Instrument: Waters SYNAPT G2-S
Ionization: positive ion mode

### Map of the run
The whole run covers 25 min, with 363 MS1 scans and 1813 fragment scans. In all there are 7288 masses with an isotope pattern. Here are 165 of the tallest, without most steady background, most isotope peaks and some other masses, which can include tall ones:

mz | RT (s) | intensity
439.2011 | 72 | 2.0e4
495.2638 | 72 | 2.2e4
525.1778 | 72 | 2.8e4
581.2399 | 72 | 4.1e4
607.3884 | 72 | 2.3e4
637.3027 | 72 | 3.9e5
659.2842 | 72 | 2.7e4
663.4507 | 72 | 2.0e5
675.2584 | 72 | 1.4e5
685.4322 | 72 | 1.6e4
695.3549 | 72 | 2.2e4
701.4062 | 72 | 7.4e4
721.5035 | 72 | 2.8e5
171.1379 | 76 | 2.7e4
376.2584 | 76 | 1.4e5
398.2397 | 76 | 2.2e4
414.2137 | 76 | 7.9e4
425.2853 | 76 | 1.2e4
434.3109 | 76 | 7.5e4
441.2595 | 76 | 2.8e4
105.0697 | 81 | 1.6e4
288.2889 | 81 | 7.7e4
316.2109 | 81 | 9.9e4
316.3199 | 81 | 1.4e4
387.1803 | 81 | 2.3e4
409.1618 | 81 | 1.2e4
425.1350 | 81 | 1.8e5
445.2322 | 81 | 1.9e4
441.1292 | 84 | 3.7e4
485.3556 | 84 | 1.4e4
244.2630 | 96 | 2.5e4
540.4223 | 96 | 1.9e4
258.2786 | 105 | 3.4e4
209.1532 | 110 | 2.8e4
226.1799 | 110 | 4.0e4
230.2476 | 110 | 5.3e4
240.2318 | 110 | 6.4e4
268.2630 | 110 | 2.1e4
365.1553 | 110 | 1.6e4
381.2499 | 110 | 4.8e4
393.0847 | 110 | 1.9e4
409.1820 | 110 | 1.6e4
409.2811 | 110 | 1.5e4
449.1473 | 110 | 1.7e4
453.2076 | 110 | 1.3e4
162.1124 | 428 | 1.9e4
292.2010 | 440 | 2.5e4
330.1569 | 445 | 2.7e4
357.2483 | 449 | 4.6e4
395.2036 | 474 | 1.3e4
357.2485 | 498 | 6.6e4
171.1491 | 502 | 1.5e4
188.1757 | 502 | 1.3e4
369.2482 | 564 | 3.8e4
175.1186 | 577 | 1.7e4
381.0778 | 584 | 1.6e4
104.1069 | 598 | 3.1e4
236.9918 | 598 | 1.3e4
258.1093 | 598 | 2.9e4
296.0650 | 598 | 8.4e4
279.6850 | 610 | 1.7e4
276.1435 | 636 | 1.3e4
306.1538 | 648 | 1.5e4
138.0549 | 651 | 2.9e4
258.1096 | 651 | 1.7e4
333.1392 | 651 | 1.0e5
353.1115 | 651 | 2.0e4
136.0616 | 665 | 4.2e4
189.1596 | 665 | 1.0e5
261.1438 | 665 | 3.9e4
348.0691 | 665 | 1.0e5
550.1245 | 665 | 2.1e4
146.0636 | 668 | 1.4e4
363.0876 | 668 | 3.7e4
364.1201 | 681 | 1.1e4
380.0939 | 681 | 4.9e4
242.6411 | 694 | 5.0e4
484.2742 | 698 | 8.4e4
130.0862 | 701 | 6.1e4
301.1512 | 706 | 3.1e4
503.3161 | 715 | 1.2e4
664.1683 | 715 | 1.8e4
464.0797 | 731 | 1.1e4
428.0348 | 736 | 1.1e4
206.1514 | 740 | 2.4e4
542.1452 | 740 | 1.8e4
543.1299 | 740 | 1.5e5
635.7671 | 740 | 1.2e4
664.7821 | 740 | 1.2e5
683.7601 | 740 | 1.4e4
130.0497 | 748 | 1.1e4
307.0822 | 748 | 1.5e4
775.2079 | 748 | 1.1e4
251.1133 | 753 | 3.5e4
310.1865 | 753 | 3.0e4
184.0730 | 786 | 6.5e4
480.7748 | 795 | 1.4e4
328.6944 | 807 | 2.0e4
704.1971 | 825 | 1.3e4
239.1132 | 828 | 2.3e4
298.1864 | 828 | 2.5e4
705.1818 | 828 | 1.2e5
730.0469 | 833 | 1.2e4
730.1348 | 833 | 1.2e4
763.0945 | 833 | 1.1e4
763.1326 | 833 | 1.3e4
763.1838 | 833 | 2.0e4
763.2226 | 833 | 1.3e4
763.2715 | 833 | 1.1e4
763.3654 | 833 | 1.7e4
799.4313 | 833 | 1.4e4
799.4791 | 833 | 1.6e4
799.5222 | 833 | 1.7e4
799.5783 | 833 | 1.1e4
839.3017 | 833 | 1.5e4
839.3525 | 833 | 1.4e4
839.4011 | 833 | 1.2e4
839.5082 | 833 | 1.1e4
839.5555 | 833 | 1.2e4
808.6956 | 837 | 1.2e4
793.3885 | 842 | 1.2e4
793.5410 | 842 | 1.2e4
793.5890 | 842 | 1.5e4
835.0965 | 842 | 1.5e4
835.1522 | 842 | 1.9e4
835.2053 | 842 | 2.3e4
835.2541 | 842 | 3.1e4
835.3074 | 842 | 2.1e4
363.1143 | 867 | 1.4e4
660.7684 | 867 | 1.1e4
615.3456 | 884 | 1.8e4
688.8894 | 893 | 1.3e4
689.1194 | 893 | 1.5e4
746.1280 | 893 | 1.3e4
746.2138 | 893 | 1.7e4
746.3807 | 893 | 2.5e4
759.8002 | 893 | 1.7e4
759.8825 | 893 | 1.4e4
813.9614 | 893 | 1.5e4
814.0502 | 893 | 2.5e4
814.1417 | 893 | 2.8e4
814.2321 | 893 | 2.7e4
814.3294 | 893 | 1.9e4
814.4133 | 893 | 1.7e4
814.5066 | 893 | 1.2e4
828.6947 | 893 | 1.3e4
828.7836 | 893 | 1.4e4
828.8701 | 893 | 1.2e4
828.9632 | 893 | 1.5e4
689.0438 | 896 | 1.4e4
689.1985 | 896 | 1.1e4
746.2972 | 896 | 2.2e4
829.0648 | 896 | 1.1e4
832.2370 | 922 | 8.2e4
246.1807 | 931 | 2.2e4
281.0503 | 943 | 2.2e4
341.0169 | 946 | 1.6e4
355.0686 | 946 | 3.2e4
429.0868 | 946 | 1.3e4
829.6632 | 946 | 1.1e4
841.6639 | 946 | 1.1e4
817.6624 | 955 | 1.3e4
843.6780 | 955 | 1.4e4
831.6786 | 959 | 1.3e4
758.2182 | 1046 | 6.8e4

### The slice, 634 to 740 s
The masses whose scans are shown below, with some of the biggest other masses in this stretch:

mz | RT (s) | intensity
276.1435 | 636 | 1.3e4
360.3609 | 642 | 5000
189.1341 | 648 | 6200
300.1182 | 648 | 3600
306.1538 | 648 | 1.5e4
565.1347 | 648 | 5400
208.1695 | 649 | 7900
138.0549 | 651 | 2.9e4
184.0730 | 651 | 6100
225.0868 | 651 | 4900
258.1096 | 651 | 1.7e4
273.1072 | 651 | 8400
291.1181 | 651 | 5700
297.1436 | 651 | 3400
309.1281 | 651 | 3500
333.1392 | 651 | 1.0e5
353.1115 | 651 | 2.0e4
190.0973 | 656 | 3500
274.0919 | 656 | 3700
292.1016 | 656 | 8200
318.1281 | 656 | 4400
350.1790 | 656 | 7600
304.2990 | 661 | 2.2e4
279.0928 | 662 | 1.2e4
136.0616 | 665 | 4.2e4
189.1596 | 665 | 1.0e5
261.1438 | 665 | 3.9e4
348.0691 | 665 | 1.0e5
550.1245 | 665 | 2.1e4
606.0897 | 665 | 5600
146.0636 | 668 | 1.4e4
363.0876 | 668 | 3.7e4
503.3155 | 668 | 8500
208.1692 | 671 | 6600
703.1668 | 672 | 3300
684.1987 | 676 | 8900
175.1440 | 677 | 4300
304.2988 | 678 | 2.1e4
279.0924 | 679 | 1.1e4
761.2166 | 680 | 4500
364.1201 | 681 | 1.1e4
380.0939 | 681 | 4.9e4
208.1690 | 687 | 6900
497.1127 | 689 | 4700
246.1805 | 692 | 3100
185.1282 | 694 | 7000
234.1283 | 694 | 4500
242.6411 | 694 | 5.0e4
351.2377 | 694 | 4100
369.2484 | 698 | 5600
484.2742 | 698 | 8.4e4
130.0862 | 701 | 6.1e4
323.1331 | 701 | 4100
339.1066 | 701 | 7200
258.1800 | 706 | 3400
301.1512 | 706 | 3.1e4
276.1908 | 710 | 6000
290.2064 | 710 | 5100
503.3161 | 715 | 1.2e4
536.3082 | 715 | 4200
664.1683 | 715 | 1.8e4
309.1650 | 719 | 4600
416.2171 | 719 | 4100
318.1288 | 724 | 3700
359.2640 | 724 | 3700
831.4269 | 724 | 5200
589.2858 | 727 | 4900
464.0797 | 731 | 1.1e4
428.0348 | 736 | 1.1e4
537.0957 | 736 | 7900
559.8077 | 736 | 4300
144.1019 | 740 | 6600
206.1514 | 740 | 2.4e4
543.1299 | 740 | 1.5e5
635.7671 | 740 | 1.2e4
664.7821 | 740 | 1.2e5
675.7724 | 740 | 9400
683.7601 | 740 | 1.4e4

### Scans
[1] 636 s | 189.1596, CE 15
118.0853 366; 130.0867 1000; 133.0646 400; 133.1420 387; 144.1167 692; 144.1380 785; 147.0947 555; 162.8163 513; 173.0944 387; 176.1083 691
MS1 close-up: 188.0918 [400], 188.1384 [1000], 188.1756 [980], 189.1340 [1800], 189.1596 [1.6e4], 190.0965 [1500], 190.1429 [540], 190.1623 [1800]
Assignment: Ion formula probably C9H21N2O2+. A better scan would help confirm this. Some main peaks are unassigned, so the spectrum may be mixed.

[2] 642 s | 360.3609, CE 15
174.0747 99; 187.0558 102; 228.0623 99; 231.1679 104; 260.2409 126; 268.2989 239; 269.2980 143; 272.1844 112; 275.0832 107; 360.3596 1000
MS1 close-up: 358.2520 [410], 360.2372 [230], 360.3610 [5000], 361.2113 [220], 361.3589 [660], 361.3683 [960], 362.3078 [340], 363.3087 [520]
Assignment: Losses from the precursor: C3H9NO2 to 269.2980.

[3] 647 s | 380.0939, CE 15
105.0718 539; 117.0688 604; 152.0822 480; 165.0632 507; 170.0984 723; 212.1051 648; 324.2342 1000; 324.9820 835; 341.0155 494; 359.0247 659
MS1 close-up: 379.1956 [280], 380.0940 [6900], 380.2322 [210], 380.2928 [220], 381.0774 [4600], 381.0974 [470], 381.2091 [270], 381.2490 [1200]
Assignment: Unknown.

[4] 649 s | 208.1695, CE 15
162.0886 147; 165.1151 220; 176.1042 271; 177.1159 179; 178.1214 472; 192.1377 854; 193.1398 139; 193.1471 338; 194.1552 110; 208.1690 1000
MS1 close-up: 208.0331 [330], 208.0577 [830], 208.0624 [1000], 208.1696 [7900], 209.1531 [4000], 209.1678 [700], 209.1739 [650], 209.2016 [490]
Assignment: Ion formula probably C13H22NO+. A better scan would help confirm this.

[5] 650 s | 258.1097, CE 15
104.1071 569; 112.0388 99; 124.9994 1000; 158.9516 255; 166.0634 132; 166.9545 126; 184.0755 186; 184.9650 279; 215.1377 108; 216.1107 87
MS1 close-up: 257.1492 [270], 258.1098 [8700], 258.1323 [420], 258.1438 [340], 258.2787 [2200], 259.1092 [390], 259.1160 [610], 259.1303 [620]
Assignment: Ion formula C8H21NO6P+; adduct and structure open.
Assigned peaks: 104.1071 C5H14NO+ | 112.0388 C5H6NO2+ | 124.9994 C2H6O4P+ | 166.0634 C5H13NO3P+ (loss of C3H8O3)

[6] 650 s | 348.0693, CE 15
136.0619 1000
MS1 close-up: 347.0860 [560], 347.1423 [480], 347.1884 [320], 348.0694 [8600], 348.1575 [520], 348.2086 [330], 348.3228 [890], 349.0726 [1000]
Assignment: Likely adenosine 5'-monophosphate, Nc1ncnc2c1ncn2C1OC(COP(=O)(O)O)C(O)C1O or a close isomer (C10H14N5O7P, [M+H]+).
Assigned peaks: 136.0619 C5H6N5+
Possible structures for C10H14N5O7P [M+H]+ (probability): adenosine 5'-monophosphate, Nc1ncnc2c1ncn2C1OC(COP(=O)(O)O)C(O)C1O, p=0.29 | 3'-AMP, Nc1ncnc2c1ncn2C1OC(CO)C(OP(=O)(O)O)C1O, p=0.05 | 2'-Adenylic acid, Nc1ncnc2c1ncn2C1OC(CO)C(O)C1OP(=O)(O)O, p=0.04 | not listed, p=0.62

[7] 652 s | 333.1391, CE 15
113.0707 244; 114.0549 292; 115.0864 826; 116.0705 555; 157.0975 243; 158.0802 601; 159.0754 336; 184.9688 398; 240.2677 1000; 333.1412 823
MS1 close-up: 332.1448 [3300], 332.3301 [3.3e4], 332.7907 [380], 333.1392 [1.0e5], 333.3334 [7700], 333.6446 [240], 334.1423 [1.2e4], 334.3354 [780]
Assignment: C12H21N4O7+; most likely C12H20N4O7 as [M+H]+. No structure assigned.
Assigned peaks: 113.0707 C5H9N2O+ | 114.0549 C5H8NO2+ | 115.0864 C5H11N2O+ | 116.0705 C5H10NO2+ | 157.0975 C7H13N2O2+ | 159.0754 C6H11N2O3+ | 333.1412 C12H21N4O7+ precursor
Possible structures for C12H20N4O7 [M+H]+ (probability): CC(=O)NC(CCCNC(=N)NC(CC(=O)O)C(=O)O)C(=O)O (in silico), p=0.22 | not listed, p=0.78

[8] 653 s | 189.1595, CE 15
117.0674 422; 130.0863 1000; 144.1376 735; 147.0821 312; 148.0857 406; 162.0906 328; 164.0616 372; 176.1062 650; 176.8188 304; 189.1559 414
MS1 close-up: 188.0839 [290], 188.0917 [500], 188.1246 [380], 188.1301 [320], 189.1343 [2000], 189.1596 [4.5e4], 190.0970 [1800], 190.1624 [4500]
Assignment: Ion formula probably C9H21N2O2+. Some main peaks are unassigned, so the spectrum may be mixed.

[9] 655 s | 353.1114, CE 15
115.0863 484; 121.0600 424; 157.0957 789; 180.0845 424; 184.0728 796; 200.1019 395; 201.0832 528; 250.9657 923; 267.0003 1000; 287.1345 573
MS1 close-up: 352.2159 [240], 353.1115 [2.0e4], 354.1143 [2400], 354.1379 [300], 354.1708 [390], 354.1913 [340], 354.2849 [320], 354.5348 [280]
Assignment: By mass alone: 115.0863 C5H11N2O+.

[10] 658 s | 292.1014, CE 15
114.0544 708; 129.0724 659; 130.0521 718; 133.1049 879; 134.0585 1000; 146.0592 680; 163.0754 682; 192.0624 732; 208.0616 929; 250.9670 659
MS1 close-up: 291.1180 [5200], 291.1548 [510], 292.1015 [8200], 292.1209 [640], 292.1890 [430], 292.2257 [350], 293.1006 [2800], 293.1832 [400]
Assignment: Ion formula C11H18NO8+; adduct and structure open. A better scan would help confirm this. Some main peaks are unassigned, so the spectrum may be mixed.

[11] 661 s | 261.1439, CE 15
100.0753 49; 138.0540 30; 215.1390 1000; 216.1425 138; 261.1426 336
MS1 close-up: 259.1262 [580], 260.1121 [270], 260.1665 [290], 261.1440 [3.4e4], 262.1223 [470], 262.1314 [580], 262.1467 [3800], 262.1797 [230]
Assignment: C11H21N2O5+; most likely C11H20N2O5 as [M+H]+. No structure assigned. Class: Carboxylic acids and derivatives.
Assigned peaks: 100.0753 C5H10NO+ | 215.1390 C10H19N2O3+ (loss of CH2O2) | 261.1426 C11H21N2O5+ precursor

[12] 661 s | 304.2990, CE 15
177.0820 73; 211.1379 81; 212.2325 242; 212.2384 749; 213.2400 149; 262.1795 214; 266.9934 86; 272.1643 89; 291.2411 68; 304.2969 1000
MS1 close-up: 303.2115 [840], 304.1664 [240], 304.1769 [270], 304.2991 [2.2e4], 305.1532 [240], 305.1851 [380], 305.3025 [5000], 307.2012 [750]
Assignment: Unknown.

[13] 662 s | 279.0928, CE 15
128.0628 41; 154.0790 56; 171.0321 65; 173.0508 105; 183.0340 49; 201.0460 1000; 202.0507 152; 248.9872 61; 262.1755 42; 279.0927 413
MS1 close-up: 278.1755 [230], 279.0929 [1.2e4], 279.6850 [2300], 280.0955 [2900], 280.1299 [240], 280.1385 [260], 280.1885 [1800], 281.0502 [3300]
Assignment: Ion formula probably C18H16OP+. This spectrum alone may not be enough to confirm it.
Assigned peaks: 201.0460 C12H10OP+ (loss of C6H6) | 279.0927 C18H16OP+ precursor
Possible structures for C18H15OP [M+H]+ (probability): Triphenylphosphine oxide, O=P(c1ccccc1)(c1ccccc1)c1ccccc1, p=0.47 | not listed, p=0.53

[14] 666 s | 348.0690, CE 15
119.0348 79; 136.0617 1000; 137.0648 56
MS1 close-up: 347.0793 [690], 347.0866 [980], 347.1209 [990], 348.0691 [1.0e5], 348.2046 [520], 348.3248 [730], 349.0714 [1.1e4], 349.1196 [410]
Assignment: Likely adenosine 5'-monophosphate, Nc1ncnc2c1ncn2C1OC(COP(=O)(O)O)C(O)C1O or a close isomer (C10H14N5O7P, [M+H]+).
Assigned peaks: 136.0617 C5H6N5+
Possible structures for C10H14N5O7P [M+H]+ (probability): adenosine 5'-monophosphate, Nc1ncnc2c1ncn2C1OC(COP(=O)(O)O)C(O)C1O, p=0.30 | 3'-AMP, Nc1ncnc2c1ncn2C1OC(CO)C(OP(=O)(O)O)C1O, p=0.05 | 2'-Adenylic acid, Nc1ncnc2c1ncn2C1OC(CO)C(O)C1OP(=O)(O)O, p=0.04 | not listed, p=0.61

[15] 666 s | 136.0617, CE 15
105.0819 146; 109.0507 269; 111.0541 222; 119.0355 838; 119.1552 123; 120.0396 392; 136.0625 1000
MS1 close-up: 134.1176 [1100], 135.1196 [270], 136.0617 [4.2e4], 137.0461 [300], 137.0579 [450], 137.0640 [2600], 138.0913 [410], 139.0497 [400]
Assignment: Appears at about the same time as scan 14, which has this ion among its fragments, so it may be a piece broken off in the ion source. Without that clue: Ion formula C5H6N5+; adduct and structure open. Possibly formed in the source.
Assigned peaks: 109.0507 C4H5N4+ (loss of HCN) | 119.0355 C5H3N4+ (loss of NH3) | 136.0625 C5H6N5+ precursor

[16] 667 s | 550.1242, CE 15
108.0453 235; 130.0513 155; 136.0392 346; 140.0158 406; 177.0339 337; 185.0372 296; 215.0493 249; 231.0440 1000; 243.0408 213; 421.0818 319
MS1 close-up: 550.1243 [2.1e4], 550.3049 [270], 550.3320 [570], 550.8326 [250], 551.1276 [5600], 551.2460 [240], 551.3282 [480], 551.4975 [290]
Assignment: C19H28N5O10S2+; most likely C19H27N5O10S2 as [M+H]+. No structure assigned. A better scan would help confirm this.
Assigned peaks: 108.0453 C6H6NO+ | 136.0392 C7H6NO2+ | 140.0158 C6H6NOS+ | 185.0372 C7H9N2O2S+ | 421.0818 C17H17N4O7S+

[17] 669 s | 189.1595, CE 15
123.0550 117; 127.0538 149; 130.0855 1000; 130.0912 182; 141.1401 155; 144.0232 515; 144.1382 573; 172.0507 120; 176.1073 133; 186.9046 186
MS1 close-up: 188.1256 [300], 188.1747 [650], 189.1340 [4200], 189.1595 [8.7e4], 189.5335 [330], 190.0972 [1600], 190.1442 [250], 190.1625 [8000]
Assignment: Ion formula probably C9H21N2O2+.

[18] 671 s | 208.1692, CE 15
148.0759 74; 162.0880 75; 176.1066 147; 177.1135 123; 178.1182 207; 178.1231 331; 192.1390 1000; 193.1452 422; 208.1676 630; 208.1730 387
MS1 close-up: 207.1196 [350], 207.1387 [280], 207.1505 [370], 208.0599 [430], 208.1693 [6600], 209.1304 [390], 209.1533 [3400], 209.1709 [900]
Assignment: Ion formula probably C13H22NO+. A better scan would help confirm this.
Assigned peaks: 178.1231 C11H16NO+ (loss of C2H6) | 192.1390 C12H18NO+ (loss of CH4) | 208.1676 C13H22NO+ precursor
Possible structures for C13H21NO [M+H]+ (probability): CC(C)(C)c1cccc(C(C)(C)CO)n1 (in silico), p=0.06 | 2,6-ditert-butyl-1H-pyridin-4-one, CC(C)(C)c1cc(=O)cc(C(C)(C)C)[nH]1, p=0.05 | not listed, p=0.89

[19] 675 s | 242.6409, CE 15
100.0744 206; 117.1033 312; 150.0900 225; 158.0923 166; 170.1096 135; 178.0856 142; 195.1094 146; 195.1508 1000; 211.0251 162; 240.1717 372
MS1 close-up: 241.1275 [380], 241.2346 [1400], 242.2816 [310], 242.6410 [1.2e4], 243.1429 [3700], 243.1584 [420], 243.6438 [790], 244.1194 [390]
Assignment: Unknown.

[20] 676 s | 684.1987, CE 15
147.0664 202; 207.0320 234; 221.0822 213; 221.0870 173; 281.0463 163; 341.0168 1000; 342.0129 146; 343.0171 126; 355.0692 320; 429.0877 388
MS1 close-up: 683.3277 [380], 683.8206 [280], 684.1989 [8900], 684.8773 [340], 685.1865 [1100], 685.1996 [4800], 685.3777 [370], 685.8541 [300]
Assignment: Likely siloxane background ion.

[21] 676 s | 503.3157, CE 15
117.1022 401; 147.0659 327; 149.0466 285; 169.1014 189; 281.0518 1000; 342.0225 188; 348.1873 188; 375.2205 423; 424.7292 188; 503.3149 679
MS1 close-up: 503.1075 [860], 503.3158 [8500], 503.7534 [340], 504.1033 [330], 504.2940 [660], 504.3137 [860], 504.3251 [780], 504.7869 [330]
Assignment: By mass alone: 169.1014 C13H13+, 117.1022 C5H13N2O+.

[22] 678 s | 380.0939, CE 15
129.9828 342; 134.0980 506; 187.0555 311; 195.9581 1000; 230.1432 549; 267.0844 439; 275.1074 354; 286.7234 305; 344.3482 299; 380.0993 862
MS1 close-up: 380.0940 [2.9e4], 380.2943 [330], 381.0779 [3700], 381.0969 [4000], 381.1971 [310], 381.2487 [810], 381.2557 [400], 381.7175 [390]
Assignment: Not annotated.

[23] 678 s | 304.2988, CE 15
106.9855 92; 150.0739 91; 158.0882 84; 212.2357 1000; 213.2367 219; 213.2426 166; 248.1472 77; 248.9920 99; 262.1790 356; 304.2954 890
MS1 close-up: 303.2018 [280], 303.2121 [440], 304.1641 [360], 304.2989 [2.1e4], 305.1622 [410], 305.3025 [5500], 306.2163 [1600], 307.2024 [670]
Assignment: No annotation.

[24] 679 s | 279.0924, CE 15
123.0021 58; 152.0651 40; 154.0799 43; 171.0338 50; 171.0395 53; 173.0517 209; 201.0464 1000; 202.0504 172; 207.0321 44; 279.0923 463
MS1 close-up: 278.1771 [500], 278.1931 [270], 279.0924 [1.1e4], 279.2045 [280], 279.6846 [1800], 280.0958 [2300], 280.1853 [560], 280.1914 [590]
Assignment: Tentatively Triphenylphosphine oxide, O=P(c1ccccc1)(c1ccccc1)c1ccccc1 (C18H15OP, [M+H]+). A better scan would help confirm this.
Assigned peaks: 201.0464 C12H10OP+ (loss of C6H6) | 279.0923 C18H16OP+ precursor
Possible structures for C18H15OP [M+H]+ (probability): Triphenylphosphine oxide, O=P(c1ccccc1)(c1ccccc1)c1ccccc1, p=0.60 | not listed, p=0.40

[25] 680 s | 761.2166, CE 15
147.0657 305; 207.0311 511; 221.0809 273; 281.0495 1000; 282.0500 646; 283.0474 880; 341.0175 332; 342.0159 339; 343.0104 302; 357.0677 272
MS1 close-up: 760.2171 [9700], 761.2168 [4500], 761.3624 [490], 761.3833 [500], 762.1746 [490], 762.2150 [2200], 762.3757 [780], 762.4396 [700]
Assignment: Likely siloxane background ion. A better scan would help confirm this. The spectrum may be mixed.

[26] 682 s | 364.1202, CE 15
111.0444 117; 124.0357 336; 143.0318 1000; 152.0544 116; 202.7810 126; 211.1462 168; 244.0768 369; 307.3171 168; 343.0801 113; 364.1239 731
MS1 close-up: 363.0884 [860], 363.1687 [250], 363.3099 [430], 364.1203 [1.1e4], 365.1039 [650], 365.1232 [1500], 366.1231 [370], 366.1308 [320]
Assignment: C12H23NNaO10+; most likely C12H23NO10 as [M+Na]+. No structure assigned. A better scan would help confirm this.
Assigned peaks: 111.0444 C6H7O2+ | 143.0318 C4H8NaO4+ | 152.0544 C4H10NO5+ | 364.1239 C12H23NNaO10+ precursor

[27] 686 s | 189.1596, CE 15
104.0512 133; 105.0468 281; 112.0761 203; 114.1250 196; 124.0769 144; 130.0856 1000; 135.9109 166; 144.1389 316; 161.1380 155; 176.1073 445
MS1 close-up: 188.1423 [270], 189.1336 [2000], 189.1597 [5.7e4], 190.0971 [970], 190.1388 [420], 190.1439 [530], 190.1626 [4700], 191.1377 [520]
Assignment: Losses from the precursor: CH3NO to 144.1389, C3H9N to 130.0856. By mass alone: 144.1389 C8H18NO+.

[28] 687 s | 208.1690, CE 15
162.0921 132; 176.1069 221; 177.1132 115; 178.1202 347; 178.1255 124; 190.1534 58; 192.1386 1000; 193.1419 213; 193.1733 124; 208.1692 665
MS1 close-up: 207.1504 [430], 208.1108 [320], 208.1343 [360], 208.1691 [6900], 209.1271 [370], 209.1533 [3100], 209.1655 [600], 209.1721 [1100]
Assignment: Ion formula probably C13H22NO+. A better scan would help confirm this.

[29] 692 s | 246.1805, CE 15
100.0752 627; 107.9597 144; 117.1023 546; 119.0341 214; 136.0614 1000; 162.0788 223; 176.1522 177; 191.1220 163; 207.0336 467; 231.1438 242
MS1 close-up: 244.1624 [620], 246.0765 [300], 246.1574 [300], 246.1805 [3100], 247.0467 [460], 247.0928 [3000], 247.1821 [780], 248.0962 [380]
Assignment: By mass alone: 117.1023 C5H13N2O+.

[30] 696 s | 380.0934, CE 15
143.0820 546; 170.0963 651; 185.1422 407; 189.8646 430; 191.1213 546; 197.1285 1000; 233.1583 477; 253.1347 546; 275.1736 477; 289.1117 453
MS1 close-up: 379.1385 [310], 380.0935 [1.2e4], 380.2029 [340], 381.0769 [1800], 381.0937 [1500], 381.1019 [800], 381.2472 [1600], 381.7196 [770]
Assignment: This mass peaks at the same time as that of scan 26, and together they fit one molecule, C12H23NO10, as [M+Na]+ there and [M+K]+ here. Going by this scan only: By mass alone: 170.0963 C12H12N+.

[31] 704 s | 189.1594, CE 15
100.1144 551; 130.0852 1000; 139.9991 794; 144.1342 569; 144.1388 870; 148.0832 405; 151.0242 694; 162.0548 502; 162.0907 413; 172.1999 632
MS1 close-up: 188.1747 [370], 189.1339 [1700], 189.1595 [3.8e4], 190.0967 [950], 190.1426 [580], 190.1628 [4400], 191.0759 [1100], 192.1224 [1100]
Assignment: Losses from the precursor: CH3NO to 144.1388. By mass alone: 144.1388 C8H18NO+.

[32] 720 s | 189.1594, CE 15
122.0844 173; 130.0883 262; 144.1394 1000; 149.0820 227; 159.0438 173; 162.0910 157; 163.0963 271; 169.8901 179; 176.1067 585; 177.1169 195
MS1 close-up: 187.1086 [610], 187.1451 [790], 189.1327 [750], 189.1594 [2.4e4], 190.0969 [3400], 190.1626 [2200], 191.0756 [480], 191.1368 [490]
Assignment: Ion formula probably C9H21N2O2+. Some main peaks are unassigned, so the spectrum may be mixed.

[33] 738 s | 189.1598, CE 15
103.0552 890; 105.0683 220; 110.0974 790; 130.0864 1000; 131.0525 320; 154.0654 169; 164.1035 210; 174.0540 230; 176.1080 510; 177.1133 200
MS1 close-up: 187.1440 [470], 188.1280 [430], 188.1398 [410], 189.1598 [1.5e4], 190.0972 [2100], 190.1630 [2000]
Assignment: Losses from the precursor: C3H9N to 130.0864. By mass alone: 130.0864 C6H12NO2+.

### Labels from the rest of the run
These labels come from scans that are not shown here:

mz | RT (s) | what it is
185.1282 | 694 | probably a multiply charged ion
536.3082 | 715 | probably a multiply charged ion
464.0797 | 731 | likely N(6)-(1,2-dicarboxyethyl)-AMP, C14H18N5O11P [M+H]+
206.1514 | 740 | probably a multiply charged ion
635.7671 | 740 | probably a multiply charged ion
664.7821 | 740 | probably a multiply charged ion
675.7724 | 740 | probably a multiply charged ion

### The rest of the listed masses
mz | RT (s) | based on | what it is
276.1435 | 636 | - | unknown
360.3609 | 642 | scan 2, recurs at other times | unknown (perhaps background, or a peak's tail)
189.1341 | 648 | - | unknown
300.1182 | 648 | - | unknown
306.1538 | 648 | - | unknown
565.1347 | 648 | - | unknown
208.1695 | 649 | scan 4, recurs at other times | tentatively C13H22NO+ (perhaps background, or a peak's tail)
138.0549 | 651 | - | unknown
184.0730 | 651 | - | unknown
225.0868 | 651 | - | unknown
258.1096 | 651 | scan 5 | C8H21NO6P+
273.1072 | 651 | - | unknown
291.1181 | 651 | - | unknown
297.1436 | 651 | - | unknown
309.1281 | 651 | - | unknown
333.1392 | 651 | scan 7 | probably C12H20N4O7 [M+H]+
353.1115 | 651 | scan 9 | unknown
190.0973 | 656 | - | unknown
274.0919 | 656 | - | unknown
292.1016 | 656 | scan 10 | probably C11H18NO8+ (the spectrum may be mixed)
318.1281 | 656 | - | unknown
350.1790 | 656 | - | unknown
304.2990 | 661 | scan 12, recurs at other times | unknown (perhaps background, or a peak's tail)
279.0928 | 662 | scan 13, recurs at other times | tentatively C18H16OP+ (perhaps background, or a peak's tail)
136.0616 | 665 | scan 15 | C5H6N5+
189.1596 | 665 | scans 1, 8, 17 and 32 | tentatively C9H21N2O2+ (the spectrum may be mixed)
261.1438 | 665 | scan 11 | probably C11H20N2O5 [M+H]+
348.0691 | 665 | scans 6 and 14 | likely adenosine 5'-monophosphate or an isomer, C10H14N5O7P [M+H]+
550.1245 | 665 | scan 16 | probably C19H27N5O10S2 [M+H]+
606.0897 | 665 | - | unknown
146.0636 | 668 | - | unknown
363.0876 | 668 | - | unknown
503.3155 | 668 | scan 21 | unknown
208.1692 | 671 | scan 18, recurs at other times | tentatively C13H22NO+ (perhaps background, or a peak's tail)
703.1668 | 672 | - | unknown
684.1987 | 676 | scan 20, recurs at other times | probably a siloxane background ion (perhaps background, or a peak's tail)
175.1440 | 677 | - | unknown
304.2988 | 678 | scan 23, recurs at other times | unknown (perhaps background, or a peak's tail)
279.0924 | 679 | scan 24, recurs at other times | tentatively Triphenylphosphine oxide, C18H15OP [M+H]+, usually a lab contaminant (perhaps background, or a peak's tail)
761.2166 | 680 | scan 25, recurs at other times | probably a siloxane background ion (perhaps background, or a peak's tail)
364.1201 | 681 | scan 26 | probably C12H23NO10 [M+Na]+
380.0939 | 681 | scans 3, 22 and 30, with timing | probably [M+K]+ of the molecule that gives 364.1201 (C12H23NO10)
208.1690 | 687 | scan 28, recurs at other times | tentatively C13H22NO+ (perhaps background, or a peak's tail)
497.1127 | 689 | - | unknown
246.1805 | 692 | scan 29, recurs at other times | unknown (perhaps background, or a peak's tail)
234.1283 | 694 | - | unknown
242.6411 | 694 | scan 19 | unknown
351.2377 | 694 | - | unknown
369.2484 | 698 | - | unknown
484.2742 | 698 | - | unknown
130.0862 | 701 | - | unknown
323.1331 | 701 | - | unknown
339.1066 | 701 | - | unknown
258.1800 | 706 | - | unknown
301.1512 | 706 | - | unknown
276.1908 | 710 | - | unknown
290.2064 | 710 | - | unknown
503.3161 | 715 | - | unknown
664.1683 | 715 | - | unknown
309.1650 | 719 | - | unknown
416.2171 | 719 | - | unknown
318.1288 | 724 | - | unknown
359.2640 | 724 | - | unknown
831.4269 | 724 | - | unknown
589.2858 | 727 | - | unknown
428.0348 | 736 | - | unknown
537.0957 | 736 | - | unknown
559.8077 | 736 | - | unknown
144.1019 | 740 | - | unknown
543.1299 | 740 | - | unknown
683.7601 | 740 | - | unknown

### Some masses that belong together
- At 681 s, 2 masses probably come from one molecule, C12H23NO10: 364.1201 [M+Na]+ and 380.0939 [M+K]+.